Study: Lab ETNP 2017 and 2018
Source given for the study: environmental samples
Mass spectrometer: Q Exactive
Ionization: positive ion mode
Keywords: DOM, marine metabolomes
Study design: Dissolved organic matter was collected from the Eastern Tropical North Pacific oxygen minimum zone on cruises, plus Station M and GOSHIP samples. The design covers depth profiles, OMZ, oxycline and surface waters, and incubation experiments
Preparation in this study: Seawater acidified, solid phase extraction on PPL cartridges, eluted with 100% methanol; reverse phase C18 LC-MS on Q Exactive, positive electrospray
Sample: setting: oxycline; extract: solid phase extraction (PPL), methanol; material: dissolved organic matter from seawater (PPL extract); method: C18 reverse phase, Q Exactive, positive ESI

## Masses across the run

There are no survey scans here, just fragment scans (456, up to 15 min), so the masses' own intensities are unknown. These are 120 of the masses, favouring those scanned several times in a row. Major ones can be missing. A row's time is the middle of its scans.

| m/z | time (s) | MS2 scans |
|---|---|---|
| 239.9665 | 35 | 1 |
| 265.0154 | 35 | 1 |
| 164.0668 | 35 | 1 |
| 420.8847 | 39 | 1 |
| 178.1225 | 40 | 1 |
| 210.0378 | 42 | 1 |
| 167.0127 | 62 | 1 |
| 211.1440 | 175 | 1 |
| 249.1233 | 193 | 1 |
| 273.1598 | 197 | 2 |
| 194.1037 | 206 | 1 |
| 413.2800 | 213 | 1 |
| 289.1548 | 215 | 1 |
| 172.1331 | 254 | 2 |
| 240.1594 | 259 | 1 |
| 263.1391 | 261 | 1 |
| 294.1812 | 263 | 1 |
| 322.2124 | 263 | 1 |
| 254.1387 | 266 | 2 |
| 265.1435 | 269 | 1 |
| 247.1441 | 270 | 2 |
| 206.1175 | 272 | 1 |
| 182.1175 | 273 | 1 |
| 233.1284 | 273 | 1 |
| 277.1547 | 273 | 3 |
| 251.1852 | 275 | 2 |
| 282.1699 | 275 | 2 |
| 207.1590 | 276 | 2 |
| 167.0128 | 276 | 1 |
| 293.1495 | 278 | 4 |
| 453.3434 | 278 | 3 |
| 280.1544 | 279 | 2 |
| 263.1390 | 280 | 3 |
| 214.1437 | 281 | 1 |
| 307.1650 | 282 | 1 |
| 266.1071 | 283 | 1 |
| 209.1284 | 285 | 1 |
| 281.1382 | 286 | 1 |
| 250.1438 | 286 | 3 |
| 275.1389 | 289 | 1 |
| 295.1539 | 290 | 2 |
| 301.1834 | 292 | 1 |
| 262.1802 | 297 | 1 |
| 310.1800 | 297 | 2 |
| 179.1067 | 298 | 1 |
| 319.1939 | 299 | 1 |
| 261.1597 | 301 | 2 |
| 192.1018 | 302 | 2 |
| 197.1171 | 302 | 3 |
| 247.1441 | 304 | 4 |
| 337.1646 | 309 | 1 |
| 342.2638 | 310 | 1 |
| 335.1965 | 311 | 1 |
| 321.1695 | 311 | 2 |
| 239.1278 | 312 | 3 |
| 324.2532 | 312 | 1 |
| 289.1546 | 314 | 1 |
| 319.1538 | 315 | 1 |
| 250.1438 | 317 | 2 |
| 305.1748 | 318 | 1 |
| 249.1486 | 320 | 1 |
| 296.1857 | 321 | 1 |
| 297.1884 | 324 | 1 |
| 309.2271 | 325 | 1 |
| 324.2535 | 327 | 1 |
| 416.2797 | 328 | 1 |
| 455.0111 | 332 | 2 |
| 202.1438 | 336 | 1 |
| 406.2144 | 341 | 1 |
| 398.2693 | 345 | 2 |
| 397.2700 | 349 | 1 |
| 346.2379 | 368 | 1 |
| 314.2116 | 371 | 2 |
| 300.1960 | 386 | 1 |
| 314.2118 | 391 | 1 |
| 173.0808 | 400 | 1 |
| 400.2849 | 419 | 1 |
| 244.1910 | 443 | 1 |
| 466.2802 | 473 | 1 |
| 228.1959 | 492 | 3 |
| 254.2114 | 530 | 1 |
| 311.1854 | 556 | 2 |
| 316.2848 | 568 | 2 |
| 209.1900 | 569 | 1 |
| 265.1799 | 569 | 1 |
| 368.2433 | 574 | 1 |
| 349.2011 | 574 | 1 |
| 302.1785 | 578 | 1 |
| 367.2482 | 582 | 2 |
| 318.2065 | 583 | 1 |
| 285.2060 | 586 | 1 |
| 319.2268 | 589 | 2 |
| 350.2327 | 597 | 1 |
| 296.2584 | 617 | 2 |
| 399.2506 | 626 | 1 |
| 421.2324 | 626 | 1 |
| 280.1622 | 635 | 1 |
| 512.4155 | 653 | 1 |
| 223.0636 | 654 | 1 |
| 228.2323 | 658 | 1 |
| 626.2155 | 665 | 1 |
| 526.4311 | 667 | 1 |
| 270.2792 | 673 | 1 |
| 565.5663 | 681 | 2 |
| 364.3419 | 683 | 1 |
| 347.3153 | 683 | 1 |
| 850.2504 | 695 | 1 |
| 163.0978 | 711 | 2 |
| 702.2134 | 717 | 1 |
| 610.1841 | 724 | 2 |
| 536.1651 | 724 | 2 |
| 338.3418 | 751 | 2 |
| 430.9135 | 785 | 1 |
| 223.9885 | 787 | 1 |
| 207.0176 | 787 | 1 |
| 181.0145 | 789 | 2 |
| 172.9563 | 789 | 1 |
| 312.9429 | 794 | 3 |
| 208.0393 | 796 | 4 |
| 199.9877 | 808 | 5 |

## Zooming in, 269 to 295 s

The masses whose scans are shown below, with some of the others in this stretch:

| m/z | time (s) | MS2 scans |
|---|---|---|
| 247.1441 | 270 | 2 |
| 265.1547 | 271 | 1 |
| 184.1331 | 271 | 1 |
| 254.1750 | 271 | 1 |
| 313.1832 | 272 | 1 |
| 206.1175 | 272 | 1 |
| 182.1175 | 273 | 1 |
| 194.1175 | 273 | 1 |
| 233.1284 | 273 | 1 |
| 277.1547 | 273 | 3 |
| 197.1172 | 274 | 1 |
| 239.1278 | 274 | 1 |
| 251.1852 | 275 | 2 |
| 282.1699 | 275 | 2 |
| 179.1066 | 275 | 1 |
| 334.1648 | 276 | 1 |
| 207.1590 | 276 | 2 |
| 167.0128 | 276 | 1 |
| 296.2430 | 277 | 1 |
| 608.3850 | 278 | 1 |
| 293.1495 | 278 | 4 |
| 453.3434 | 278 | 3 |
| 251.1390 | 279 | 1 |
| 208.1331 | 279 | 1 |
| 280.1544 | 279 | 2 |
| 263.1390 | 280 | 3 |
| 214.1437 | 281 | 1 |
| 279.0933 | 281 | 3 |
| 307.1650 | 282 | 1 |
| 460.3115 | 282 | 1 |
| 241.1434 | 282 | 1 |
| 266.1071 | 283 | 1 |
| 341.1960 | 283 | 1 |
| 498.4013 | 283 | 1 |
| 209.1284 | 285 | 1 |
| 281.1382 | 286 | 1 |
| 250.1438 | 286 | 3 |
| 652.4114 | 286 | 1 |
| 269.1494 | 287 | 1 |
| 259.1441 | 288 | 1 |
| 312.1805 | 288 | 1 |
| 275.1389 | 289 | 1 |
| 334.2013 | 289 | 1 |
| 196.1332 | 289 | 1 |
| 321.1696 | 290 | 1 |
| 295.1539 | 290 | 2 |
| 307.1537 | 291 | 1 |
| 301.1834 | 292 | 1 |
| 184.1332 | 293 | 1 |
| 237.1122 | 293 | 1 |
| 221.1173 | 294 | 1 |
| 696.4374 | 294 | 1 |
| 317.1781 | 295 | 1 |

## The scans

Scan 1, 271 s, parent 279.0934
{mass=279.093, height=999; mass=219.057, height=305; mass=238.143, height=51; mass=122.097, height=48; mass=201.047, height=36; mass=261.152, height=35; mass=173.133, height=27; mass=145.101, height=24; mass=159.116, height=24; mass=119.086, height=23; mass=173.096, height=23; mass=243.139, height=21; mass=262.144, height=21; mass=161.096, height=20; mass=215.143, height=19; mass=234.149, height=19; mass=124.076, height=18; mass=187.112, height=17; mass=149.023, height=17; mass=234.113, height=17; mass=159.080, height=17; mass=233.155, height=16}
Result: Neutral losses: C6H6 to 201.047. Tentative composition C18H16OP+. A better scan would help confirm this.

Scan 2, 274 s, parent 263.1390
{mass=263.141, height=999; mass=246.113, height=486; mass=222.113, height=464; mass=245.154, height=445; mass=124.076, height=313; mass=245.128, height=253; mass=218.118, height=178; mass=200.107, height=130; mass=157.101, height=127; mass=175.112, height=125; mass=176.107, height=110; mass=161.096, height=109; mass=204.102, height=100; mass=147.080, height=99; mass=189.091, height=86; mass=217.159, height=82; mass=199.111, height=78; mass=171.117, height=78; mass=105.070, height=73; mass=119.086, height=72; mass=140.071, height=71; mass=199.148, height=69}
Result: Neutral losses: NH3 to 246.113, H2O to 245.128, CH3NO to 218.118. Ion formula C14H19N2O3+; adduct and structure open. A better scan would help confirm this. (p = 0.97)

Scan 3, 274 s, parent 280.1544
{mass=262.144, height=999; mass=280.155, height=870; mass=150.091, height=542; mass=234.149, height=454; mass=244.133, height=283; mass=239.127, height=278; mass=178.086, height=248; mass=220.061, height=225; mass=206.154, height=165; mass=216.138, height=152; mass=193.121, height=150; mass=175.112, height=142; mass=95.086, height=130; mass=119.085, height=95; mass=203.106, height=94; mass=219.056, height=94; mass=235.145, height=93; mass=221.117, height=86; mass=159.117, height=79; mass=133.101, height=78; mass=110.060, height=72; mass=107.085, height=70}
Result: Peaks explained: 262.144 C15H20NO3+, 234.149 C14H20NO2+, 150.091 C9H12NO+. Ion formula C15H22NO4+; adduct and structure open. (p = 0.99)

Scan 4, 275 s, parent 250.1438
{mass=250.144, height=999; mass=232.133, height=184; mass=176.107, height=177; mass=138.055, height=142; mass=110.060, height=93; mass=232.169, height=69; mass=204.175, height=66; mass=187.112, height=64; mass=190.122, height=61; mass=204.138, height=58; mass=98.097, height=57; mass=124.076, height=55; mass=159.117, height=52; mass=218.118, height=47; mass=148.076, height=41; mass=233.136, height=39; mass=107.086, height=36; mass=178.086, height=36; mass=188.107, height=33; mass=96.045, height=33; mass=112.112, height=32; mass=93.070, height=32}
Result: Ion formula C14H20NO3+; adduct and structure open. (p = 0.99)

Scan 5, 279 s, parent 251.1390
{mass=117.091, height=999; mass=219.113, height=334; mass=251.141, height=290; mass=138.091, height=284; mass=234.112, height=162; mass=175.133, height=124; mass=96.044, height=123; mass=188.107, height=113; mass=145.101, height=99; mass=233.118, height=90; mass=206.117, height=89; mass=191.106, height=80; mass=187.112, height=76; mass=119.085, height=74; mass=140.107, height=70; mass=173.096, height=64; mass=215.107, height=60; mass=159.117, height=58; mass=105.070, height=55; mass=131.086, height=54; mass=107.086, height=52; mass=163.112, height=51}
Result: Assigned product ions: 234.112 C13H16NO3+, 219.113 C12H15N2O2+, 188.107 C12H14NO+, 138.091 C8H12NO+, 117.091 C6H13O2+, 96.044 C5H6NO+. Ion C13H19N2O3+, likely [M+H]+ of C13H18N2O3; structure open. (p = 0.78).
Ranked candidates for C13H18N2O3 [M+H]+: Heptabarb, CCC1(C2=CCCCCC2)C(=O)NC(=O)NC1=O (24%); not listed (76%)

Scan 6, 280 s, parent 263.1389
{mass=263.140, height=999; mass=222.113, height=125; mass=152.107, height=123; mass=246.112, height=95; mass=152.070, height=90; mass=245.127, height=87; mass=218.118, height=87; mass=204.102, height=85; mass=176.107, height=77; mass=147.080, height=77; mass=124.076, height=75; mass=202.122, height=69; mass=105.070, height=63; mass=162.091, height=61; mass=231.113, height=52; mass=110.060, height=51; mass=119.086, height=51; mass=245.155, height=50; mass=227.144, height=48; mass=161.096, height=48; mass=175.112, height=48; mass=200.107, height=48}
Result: Peaks explained: 246.112 C14H16NO3+, 222.113 C12H16NO3+, 218.118 C13H16NO2+, 204.102 C12H14NO2+, 152.107 C9H14NO+, 152.070 C8H10NO2+. Ion formula C14H19N2O3+; adduct and structure open. (p = 0.99)

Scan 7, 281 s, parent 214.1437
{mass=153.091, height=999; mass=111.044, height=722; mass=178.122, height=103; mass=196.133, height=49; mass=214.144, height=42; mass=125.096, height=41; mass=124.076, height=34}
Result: Ion formula C11H20NO3+; adduct and structure open. (p = 0.99)

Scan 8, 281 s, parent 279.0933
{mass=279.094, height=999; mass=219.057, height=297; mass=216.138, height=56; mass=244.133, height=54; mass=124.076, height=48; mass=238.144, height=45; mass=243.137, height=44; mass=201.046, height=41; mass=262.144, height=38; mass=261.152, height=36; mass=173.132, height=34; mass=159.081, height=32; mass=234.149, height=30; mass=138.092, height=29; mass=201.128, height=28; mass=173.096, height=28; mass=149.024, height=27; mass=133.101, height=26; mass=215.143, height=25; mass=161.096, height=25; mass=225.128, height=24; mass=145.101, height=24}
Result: Neutral losses: C6H6 to 201.046. Tentative composition C18H16OP+. A better scan would help confirm this.

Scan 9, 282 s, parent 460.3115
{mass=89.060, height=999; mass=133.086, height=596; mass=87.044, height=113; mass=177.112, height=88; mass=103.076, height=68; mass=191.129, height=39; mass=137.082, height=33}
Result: Peaks explained: 177.112 C8H17O4+, 133.086 C6H13O3+, 103.076 C5H11O2+, 89.060 C4H9O2+, 87.044 C4H7O2+. Ion C20H46NO10+, likely [M+NH4]+ of C20H42O10; structure open. (p = 0.98). Class: Organooxygen compounds.
Ranked candidates for C20H42O10 [M+NH4]+: OCCOCCOCCOCCOCCCCOCCOCCOCCOCCO (48%); PEG-10EO, CCOCCOCCOCCOCCOCCOCCOCCOCCOCCO (8%); not listed (44%)

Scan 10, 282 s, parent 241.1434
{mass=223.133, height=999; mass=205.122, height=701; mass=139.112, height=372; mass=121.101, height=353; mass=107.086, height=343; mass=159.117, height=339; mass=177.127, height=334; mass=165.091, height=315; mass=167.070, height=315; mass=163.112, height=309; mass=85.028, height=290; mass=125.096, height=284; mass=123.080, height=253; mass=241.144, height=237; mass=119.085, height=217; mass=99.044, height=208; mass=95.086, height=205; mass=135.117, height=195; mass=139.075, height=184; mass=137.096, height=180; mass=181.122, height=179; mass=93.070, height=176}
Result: Ion C13H21O4+, likely [M+H]+ of C13H20O4; structure open. (p = 0.91)

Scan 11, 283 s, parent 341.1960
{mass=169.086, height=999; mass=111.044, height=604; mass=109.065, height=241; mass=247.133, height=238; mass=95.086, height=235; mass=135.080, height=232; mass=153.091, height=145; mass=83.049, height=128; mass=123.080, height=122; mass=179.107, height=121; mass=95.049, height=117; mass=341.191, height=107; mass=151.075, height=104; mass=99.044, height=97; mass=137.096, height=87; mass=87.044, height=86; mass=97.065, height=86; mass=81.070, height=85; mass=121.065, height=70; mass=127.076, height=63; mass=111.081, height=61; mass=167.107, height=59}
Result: Assigned ions: 247.133 C15H19O3+, 169.086 C9H13O3+, 135.080 C9H11O+, 111.044 C6H7O2+, 109.065 C7H9O+, 95.086 C7H11+. Ion formula C18H29O6+; adduct and structure open. (p = 1.00)

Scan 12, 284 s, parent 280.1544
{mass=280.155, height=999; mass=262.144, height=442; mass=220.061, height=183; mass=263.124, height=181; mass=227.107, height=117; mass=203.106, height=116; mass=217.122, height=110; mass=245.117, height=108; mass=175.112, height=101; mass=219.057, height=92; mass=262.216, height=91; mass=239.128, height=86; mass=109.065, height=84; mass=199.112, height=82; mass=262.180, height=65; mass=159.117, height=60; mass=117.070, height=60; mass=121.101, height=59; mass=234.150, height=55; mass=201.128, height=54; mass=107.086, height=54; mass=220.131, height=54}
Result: Ion formula C15H22NO4+; adduct and structure open. (p = 0.99)

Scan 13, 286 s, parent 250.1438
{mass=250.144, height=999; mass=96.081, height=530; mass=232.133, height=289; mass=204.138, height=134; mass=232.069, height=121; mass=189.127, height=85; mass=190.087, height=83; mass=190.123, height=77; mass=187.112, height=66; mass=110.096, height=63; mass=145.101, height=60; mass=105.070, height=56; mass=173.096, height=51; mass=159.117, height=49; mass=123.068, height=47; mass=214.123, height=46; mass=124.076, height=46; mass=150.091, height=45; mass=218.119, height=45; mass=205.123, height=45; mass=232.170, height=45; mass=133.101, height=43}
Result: Ion formula C14H20NO3+; adduct and structure open. (p = 1.00)

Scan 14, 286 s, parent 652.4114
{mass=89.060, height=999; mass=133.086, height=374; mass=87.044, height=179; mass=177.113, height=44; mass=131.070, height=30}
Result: C28H58O15, [M+NH4]+: HO-PEG14-OH or an isomer (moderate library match). OCCOCCOCCOCCOCCOCCOCCOCCOCCOCCOCCOCCOCCOCCO

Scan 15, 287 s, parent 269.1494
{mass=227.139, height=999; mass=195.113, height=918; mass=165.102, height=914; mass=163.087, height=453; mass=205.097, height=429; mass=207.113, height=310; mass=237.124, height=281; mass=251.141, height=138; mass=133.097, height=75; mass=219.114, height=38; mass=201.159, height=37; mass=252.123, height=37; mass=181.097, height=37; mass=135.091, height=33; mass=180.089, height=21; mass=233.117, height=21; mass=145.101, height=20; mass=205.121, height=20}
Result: Ion C13H21N2O4+, likely [M+H]+ of C13H20N2O4; structure open. (p = 0.92)

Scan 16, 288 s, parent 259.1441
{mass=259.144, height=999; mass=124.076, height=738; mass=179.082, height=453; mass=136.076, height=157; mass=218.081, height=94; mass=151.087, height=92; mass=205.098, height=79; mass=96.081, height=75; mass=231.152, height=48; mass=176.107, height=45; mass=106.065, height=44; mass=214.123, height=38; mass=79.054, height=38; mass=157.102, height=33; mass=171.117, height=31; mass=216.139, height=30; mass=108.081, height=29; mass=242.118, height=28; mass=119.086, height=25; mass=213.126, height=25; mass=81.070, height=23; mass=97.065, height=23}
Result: Fragment formulas: 179.082 C9H11N2O2+, 124.076 C7H10NO+. Ion formula C15H19N2O2+; adduct and structure open. (p = 0.99)

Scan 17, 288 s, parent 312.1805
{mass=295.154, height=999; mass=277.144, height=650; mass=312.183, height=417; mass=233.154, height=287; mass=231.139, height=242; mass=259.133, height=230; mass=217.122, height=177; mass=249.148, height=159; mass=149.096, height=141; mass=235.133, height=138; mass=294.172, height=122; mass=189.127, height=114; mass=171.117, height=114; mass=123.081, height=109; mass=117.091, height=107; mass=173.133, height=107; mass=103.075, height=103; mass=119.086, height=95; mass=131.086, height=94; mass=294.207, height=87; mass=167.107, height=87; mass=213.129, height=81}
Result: Ion C16H26NO5+, likely [M+NH4]+ of C16H22O5; structure open. (p = 0.98)

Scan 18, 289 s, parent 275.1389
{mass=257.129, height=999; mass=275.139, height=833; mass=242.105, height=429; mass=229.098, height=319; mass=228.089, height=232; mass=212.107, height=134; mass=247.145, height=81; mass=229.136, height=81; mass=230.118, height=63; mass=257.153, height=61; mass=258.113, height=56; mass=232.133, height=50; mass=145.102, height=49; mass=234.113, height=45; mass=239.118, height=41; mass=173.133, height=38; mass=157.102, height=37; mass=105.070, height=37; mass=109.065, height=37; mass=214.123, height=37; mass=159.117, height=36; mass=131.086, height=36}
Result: Assigned product ions: 257.129 C15H17N2O2+, 247.145 C14H19N2O2+, 229.098 C13H13N2O2+, 212.107 C14H14NO+. Ion formula C15H19N2O3+; adduct and structure open. (p = 0.99)

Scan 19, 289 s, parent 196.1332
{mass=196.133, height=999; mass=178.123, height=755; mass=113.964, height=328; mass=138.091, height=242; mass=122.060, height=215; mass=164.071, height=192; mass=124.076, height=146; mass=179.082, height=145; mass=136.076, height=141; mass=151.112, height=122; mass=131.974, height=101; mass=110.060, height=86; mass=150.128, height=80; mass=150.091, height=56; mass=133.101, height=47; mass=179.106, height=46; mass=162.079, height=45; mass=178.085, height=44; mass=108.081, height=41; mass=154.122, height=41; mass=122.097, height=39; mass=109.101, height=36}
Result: Peaks explained: 178.123 C11H16NO+, 138.091 C8H12NO+, 124.076 C7H10NO+, 122.060 C7H8NO+. Ion formula C11H18NO2+; adduct and structure open. (p = 0.99)

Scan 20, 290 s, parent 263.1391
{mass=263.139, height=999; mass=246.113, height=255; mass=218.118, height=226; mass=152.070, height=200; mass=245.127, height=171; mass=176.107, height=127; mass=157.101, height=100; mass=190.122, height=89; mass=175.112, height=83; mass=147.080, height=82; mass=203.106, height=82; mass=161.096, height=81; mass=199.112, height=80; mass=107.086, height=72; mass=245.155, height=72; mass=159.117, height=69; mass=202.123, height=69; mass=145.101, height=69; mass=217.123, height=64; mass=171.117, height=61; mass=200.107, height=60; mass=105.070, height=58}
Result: Fragments: 246.113 C14H16NO3+, 218.118 C13H16NO2+, 152.070 C8H10NO2+. Ion formula C14H19N2O3+; adduct and structure open. (p = 0.96)

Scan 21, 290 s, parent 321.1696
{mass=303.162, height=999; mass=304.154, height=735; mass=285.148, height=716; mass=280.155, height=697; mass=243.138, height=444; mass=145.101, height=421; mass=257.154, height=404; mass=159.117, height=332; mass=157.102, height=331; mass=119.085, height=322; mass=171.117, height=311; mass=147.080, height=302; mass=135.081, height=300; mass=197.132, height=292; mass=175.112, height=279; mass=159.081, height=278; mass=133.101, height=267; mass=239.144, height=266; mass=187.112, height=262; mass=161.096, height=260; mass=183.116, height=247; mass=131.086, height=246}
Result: Neutral losses: 2 H2O to 285.148, CH2O2 + H2O to 257.154, C6H10O4 to 175.112, C6H10O5 to 159.117. By mass alone: 171.117 C13H15+, 159.117 C12H15+, 157.102 C12H13+, 145.101 C11H13+, 119.085 C9H11+. Formula: undetermined. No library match.

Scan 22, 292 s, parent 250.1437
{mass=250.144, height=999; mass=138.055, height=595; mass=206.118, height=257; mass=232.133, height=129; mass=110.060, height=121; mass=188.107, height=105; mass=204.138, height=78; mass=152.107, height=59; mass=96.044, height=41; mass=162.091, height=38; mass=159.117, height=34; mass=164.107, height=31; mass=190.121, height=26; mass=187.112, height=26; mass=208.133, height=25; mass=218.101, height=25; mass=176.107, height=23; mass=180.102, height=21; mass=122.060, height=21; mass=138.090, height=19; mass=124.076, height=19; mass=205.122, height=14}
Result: Ion formula C14H20NO3+; adduct and structure open. (p = 0.99)

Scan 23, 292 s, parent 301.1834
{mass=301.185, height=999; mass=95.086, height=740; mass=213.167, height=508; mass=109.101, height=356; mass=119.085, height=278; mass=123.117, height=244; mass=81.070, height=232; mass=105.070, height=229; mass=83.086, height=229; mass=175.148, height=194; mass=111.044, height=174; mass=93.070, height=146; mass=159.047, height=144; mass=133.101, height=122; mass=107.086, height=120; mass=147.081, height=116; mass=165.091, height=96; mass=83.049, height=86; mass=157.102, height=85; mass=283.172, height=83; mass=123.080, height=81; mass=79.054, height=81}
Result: Fragment formulas: 213.167 C13H25S+, 109.101 C8H13+, 95.086 C7H11+. Formula only (level 4): ion C16H29O3S+; adduct uncertain.

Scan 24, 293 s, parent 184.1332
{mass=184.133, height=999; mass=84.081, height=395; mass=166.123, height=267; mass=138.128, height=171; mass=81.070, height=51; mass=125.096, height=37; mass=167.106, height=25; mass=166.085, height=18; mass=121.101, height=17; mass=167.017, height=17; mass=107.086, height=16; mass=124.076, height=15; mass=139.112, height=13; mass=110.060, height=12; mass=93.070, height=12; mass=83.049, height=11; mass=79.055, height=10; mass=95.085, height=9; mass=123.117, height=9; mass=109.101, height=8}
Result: Ion C10H18NO2+, likely [M+H]+ of C10H17NO2; structure open. (p = 0.75)

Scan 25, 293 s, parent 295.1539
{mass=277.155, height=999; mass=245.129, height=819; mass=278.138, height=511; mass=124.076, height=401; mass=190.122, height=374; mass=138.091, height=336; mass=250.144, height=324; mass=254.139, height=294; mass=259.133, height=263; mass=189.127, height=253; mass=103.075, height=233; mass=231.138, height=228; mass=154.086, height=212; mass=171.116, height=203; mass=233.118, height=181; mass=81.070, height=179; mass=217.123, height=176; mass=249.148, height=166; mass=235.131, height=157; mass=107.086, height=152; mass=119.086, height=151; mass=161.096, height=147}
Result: Elutes with scan 17, and together they fit one molecule, C16H22O5, as [M+NH4]+ there and [M+H]+ here. The ion is then C16H23O5+.

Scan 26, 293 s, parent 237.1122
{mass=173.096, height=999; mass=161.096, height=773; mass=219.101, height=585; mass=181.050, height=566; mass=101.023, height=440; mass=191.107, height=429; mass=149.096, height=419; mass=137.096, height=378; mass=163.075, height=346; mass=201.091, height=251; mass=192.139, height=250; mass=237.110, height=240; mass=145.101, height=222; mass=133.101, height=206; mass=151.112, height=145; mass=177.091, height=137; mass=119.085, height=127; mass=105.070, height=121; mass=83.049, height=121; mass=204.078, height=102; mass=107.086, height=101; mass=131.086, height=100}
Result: Ion formula C13H17O4+; adduct and structure open. (p = 1.00)

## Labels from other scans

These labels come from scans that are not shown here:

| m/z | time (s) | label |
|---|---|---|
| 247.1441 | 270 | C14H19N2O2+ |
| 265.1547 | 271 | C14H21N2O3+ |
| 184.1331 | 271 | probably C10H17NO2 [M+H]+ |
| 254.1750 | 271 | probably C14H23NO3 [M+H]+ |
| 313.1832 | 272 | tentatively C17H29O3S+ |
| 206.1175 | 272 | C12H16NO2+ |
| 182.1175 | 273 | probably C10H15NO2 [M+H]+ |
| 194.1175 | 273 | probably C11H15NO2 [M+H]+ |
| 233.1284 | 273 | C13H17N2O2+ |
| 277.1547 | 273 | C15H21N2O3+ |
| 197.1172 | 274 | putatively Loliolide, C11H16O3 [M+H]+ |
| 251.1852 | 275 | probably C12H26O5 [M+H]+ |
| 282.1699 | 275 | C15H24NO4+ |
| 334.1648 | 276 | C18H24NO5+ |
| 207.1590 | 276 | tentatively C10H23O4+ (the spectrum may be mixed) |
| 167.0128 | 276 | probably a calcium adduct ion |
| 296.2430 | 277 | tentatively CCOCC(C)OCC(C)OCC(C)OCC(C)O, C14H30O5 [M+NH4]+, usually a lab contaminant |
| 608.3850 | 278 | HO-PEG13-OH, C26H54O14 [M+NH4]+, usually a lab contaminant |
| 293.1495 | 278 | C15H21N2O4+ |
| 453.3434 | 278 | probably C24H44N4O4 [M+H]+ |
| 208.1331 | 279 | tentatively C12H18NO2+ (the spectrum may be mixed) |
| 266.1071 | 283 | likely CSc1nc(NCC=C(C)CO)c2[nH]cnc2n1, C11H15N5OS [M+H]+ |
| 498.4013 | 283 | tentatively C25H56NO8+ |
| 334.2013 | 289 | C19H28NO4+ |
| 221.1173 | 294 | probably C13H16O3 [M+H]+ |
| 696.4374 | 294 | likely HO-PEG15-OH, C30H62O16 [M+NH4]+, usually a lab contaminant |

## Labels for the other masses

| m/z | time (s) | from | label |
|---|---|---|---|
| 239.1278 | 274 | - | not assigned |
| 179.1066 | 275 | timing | probably [M+H-H2O]+ of the molecule that gives 197.1172 (putatively Loliolide) |
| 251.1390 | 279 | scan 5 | probably C13H18N2O3 [M+H]+ |
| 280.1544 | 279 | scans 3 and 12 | C15H22NO4+ |
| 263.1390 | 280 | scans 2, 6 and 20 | probably C14H19N2O3+ |
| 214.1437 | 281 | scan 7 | C11H20NO3+ |
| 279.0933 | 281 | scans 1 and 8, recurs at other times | tentatively C18H16OP+ (perhaps background, or a peak's tail) |
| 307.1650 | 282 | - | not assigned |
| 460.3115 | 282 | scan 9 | probably C20H42O10 [M+NH4]+ |
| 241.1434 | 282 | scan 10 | probably C13H20O4 [M+H]+ |
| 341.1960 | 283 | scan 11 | C18H29O6+ |
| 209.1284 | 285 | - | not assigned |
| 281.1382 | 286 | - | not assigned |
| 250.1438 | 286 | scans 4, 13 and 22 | C14H20NO3+ |
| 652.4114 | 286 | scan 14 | tentatively HO-PEG14-OH or an isomer, C28H58O15 [M+NH4]+, usually a lab contaminant |
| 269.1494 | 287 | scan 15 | probably C13H20N2O4 [M+H]+ |
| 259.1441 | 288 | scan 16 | C15H19N2O2+ |
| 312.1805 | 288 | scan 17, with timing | probably [M+NH4]+ of the molecule that gives 295.1539 (C16H22O5) |
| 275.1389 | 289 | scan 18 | C15H19N2O3+ |
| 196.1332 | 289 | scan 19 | C11H18NO2+ |
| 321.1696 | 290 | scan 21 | not assigned |
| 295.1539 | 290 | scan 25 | probably C16H22O5 [M+H]+ |
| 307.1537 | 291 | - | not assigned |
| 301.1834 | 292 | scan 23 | C16H29O3S+ |
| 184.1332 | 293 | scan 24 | probably C10H17NO2 [M+H]+ |
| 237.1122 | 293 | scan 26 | C13H17O4+ |
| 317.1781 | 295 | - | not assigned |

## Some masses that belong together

- At 274 s, 2 masses probably come from one molecule, putatively Loliolide (C11H16O3): 197.1172 [M+H]+ and 179.1066 [M+H-H2O]+.
- At 290 s, 2 masses probably come from one molecule, C16H22O5: 295.1539 [M+H]+ and 312.1805 [M+NH4]+.